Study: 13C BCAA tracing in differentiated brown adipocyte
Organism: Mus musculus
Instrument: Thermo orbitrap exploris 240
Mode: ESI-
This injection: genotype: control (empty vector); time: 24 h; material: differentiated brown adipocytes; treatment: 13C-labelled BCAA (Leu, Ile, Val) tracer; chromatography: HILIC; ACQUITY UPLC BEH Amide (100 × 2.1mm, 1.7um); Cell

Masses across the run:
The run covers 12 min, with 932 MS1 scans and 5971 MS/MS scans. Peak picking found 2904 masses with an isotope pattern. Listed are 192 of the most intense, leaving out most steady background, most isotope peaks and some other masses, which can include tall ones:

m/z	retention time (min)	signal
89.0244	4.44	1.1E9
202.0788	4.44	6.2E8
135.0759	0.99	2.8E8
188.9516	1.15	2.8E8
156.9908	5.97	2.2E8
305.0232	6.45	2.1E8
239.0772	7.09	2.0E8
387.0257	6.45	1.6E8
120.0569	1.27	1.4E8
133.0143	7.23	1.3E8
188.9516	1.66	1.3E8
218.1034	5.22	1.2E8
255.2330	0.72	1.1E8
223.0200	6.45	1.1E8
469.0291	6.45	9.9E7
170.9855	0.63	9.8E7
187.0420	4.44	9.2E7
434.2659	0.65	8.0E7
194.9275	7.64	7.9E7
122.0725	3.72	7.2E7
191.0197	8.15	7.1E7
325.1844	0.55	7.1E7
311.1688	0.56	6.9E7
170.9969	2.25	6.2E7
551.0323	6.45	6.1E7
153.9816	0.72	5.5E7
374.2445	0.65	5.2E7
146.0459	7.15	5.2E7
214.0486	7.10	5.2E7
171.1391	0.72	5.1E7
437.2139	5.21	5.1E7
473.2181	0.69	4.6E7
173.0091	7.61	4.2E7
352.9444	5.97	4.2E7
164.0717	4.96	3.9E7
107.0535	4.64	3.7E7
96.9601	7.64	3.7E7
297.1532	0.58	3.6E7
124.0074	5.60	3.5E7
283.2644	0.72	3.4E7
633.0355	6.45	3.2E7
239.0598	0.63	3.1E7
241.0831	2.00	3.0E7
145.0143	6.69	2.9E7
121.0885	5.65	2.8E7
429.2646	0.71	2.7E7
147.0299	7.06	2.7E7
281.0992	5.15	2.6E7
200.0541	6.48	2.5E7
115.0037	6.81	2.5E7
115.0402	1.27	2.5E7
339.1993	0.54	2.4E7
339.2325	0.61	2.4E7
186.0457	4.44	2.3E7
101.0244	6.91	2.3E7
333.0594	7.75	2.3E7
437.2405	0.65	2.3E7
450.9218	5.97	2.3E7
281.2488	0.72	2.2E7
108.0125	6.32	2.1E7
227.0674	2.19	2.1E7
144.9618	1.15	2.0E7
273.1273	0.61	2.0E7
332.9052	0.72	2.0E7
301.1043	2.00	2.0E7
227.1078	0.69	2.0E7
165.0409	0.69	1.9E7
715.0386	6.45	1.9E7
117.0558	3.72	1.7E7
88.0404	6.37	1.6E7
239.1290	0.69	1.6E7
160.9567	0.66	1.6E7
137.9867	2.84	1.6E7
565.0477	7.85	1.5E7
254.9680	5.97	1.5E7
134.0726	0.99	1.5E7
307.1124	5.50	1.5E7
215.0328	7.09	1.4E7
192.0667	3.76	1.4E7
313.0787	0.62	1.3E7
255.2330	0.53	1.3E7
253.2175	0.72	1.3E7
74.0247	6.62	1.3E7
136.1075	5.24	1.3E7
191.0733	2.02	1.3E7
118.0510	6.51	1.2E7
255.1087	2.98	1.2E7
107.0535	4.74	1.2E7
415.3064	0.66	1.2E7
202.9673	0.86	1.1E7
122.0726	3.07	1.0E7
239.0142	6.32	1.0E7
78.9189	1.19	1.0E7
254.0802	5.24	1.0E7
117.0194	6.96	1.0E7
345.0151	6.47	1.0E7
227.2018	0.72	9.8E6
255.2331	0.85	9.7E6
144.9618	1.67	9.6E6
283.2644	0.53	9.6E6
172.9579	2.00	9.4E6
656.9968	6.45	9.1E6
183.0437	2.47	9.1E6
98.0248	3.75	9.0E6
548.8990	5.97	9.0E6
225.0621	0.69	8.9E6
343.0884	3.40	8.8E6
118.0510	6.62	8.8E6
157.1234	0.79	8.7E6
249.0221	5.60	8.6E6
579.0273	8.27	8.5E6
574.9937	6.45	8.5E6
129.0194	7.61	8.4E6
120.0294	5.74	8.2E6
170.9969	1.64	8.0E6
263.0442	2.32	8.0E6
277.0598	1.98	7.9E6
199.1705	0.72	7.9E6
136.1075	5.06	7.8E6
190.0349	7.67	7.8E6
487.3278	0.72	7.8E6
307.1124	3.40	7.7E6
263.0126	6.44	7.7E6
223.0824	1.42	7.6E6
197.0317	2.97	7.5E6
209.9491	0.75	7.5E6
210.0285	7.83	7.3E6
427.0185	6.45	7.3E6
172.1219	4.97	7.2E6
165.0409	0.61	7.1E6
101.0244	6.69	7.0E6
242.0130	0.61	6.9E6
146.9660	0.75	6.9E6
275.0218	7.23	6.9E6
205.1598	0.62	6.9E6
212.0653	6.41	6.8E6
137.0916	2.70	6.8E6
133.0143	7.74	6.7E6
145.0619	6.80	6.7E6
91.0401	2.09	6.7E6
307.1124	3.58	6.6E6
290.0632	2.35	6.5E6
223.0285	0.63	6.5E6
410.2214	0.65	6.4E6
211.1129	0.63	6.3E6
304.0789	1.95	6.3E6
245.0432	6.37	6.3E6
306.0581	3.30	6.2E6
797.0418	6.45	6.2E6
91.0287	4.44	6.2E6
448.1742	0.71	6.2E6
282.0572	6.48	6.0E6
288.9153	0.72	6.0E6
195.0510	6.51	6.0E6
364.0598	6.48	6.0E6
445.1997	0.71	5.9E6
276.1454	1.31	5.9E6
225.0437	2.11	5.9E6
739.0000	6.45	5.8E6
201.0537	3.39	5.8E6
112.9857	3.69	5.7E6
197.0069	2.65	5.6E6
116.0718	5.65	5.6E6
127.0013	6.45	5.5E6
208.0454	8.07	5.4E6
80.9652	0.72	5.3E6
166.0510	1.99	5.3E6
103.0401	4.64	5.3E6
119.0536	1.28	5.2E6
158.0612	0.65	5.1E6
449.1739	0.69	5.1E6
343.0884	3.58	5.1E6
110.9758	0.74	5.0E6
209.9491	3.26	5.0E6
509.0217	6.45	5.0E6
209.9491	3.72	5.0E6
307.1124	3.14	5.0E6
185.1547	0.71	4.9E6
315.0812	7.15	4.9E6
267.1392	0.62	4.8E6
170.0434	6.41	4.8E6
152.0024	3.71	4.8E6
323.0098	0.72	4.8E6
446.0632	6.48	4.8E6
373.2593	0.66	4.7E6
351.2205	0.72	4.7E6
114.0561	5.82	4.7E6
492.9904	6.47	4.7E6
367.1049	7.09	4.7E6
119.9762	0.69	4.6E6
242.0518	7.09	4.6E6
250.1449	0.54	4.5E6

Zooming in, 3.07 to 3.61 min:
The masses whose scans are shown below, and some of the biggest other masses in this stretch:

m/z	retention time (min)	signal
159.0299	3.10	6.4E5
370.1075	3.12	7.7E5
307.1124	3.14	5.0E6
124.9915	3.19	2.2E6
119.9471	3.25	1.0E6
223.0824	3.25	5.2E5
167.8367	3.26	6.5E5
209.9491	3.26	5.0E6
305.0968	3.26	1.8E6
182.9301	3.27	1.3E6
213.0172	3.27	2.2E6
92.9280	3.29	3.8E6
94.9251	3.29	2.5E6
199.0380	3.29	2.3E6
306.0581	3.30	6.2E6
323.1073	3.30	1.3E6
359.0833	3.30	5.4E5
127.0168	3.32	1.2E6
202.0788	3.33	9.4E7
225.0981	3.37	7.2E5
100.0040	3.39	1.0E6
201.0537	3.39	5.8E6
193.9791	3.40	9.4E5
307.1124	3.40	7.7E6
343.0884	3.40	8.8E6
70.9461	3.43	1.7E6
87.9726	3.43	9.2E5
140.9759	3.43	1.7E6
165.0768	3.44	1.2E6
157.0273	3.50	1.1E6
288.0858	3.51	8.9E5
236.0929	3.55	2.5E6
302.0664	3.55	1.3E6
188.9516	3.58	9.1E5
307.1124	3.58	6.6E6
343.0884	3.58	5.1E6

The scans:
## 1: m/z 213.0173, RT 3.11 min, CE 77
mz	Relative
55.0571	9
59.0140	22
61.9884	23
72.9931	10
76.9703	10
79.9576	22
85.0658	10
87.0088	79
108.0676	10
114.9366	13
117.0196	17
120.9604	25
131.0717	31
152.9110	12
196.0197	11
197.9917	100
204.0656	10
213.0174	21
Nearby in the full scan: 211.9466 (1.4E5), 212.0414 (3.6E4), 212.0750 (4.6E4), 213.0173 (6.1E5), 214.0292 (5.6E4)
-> Best ion formula, uncertain: C6H10ClO6-.

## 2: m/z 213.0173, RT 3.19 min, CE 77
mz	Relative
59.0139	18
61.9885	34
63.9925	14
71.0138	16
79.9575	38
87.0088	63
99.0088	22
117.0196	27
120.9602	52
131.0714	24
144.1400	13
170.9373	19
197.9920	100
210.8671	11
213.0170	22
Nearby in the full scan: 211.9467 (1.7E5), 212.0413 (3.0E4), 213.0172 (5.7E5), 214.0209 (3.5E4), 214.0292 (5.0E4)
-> Best ion formula, uncertain: C6H10ClO6-.

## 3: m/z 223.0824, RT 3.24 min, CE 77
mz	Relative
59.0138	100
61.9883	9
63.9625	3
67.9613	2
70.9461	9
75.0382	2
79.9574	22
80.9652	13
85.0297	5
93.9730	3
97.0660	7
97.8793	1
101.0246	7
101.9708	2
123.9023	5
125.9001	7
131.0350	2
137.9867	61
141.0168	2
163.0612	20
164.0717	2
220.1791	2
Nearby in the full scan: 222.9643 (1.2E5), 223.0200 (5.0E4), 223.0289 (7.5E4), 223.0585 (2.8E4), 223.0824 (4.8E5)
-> The ion is C8H15O7-. Confidence 1.00. Likely class: Organooxygen compounds.
Candidates for C6H12O5 [M+CH3COO]-, with the chance of each: Rhamnose, CC1OC(O)C(O)C(O)C1O 0.22; 1,5-anhydro-glucitol, OCC1OCC(O)C(O)C1O 0.05; Desoxy-inosit, OC1CC(O)C(O)C(O)C1O 0.04; Rhamnofuranose, CC(O)C1OC(O)C(O)C1O 0.04; something else 0.65
Peak assignments: 163.0612: C6H11O5-; 101.0246: C4H5O3-; 97.0660: C6H9O-; 85.0297: C4H5O2-; 59.0138: C2H3O2-

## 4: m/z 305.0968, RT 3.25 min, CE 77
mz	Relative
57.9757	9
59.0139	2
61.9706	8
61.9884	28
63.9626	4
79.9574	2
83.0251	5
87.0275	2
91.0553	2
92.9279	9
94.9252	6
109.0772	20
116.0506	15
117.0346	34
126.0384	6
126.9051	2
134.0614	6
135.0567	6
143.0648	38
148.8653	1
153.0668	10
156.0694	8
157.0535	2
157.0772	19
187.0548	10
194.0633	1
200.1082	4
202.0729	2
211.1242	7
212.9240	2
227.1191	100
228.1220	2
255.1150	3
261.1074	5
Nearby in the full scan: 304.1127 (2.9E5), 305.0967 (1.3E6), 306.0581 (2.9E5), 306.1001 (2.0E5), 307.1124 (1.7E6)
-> The ion is C15H17N2O3S-. Confidence 0.93.
Peak assignments: 261.1074: C14H17N2OS-; 227.1191: C14H15N2O-; 211.1242: C14H15N2-; 187.0548: C7H11N2O2S-; 157.0772: C10H9N2-; 153.0668: C7H9N2O2-; 143.0648: C6H11N2S-; 135.0567: C7H7N2O-; 134.0614: C8H8NO-; 126.0384: C6H8NS-; 117.0346: C8H5O-; 116.0506: C8H6N-; 109.0772: C6H9N2-; 83.0251: C3H3N2O-; 57.9757: CNS-

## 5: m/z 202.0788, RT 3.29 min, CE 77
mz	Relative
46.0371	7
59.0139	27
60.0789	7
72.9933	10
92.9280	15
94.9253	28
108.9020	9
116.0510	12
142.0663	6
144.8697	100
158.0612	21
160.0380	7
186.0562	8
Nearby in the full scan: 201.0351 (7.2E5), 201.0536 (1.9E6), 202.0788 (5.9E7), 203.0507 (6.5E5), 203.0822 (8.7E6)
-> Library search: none. No formula scored well.

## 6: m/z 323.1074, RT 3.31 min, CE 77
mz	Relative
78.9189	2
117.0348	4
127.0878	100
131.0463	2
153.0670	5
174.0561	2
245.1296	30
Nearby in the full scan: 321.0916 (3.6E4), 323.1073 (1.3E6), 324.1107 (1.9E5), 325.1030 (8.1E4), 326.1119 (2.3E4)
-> Best ion formula, uncertain: C15H19N2O4S-. Confidence 0.81.
Candidates for C15H20N2O4S [M-H]-, with the chance of each: CC(C)(S)C(NC(=O)CNC(=O)Cc1ccccc1)C(=O)O (in silico) 0.14; something else 0.86
Peak assignments: 245.1296: C14H17N2O2-; 153.0670: C7H9N2O2-; 127.0878: C6H11N2O-

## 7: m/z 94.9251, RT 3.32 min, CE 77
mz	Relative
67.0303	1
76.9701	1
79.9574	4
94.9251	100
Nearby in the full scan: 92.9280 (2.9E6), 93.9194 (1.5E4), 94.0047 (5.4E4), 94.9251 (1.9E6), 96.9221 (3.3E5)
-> Likely inorganic or metal-containing ion. A better scan would help confirm this. Confidence 0.78.

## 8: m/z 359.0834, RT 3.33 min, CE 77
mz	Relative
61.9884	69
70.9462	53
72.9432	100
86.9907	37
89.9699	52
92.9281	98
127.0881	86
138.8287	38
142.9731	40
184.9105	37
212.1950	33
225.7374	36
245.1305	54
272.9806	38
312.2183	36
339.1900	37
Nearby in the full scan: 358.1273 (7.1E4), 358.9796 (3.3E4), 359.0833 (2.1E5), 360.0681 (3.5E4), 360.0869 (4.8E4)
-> Best ion formula, uncertain: C15H20ClN2O4S-. This ion alone may not settle the call. Some main peaks are unassigned, so the spectrum may be mixed.

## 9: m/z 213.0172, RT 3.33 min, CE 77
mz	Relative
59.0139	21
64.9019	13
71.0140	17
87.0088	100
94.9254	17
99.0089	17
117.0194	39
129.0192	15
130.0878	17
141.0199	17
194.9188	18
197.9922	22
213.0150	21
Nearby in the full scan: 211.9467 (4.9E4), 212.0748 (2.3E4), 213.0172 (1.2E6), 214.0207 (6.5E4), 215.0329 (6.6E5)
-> Best ion formula, uncertain: C6H10ClO6-. Confidence 0.78.
Candidates, with the chance of each: 6-chloro-2,3,4,5,6-pentahydroxyhexanal, O=CC(O)C(O)C(O)C(O)C(O)Cl as [M-H]- 0.18; Glucosone, O=CC(=O)C(O)C(O)C(O)CO as [M+Cl]- 0.09; 5-chloro-2,3,4,5,6-pentahydroxyhexanal, O=CC(O)C(O)C(O)C(O)(Cl)CO as [M-H]- 0.04; something else 0.69
Peak assignments: 213.0150: C6H10ClO6- precursor; 141.0199: C6H5O4-; 129.0192: C5H5O4-; 117.0194: C4H5O4-; 99.0089: C4H3O3-; 87.0088: C3H3O3-; 71.0140: C3H3O2-; 59.0139: C2H3O2-

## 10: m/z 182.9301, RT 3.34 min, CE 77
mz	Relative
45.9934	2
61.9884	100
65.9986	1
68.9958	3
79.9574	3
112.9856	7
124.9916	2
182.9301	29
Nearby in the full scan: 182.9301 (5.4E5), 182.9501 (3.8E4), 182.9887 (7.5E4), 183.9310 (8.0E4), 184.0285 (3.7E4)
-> Likely inorganic or metal-containing ion. Confidence 0.80.

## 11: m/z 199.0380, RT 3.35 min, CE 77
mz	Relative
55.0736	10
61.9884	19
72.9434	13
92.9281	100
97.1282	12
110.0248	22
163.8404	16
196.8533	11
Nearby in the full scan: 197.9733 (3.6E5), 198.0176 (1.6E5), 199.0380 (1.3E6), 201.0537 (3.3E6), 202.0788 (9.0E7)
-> Likely inorganic or metal-containing ion. Confidence 0.80.

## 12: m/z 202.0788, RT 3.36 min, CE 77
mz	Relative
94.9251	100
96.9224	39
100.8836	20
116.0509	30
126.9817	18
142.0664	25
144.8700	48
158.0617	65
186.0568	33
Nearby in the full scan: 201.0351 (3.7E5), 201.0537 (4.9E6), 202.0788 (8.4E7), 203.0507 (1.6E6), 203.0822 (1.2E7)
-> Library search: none. No formula scored well.

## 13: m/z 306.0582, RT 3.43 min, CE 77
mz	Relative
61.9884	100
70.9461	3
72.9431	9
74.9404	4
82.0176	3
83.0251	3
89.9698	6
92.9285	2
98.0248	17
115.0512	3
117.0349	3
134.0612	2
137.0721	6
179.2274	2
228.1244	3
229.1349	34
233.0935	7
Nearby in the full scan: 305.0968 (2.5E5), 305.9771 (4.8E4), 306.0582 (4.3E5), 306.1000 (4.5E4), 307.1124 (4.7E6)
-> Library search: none. No formula scored well. Low-mass fragments fit 98.0248 C4H4NO2-.

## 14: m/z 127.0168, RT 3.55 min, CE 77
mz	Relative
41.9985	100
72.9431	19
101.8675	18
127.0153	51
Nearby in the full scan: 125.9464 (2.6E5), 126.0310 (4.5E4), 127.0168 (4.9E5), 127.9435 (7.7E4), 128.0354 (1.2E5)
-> Best ion formula, uncertain: C4H3N2O3-. Confidence 0.81.
Candidates for C4H4N2O3 [M-H]-, with the chance of each: Barbituric acid, O=C1CC(=O)NC(=O)N1 0.07; 5-hydroxy-2-oxo-1,3-dihydroimidazole-4-carbaldehyde, O=Cc1[nH]c(=O)[nH]c1O 0.05; something else 0.88
Peak assignments: 127.0153: C4H3N2O3- precursor; 41.9985: CNO-

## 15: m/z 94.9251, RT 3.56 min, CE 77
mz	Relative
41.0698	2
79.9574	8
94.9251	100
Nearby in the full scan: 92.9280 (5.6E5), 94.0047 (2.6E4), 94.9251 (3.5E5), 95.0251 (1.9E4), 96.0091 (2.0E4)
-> Likely inorganic or metal-containing ion. A better scan would help confirm this. Confidence 0.78.

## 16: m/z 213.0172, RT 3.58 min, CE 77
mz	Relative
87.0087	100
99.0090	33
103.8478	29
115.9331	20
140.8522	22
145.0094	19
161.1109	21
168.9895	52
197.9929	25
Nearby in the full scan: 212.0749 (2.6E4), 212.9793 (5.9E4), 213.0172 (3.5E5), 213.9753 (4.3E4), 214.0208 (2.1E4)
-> Best ion formula, uncertain: C6H10ClO6-.

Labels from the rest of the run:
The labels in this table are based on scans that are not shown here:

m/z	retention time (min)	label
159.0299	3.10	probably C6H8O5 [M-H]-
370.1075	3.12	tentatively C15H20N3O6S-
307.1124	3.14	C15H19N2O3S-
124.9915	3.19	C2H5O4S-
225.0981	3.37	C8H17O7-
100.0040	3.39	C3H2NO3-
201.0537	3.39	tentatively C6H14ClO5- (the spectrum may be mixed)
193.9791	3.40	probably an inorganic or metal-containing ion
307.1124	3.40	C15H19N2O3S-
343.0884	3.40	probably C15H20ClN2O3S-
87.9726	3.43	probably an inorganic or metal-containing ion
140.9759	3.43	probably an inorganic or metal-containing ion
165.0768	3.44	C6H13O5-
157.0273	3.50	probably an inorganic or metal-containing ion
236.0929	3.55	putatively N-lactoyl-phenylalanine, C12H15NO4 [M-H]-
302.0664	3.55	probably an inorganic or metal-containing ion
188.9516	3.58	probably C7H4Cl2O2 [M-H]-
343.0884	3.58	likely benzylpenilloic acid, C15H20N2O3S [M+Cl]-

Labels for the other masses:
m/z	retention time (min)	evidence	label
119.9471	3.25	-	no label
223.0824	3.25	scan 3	C8H15O7-
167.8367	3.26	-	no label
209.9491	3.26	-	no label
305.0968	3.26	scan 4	C15H17N2O3S-
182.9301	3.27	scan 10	probably an inorganic or metal-containing ion
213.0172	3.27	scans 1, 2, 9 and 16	tentatively C6H10ClO6-
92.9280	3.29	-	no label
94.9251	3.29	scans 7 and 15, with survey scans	probably an isotope peak of 92.9280
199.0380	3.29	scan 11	probably an inorganic or metal-containing ion
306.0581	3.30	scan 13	no label
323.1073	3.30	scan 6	tentatively C15H19N2O4S-
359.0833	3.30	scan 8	tentatively C15H20ClN2O4S- (the spectrum may be mixed)
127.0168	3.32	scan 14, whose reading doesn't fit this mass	no label
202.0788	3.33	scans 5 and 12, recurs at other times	no label (perhaps background, or a peak's tail)
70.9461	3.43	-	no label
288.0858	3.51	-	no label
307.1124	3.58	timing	probably [M-H]- of the molecule that gives 343.0884 (likely benzylpenilloic acid)

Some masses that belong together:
- At 3.58 min, 2 masses probably come from one molecule, likely benzylpenilloic acid (C15H20N2O3S): 343.0884 [M+Cl]- and 307.1124 [M-H]-.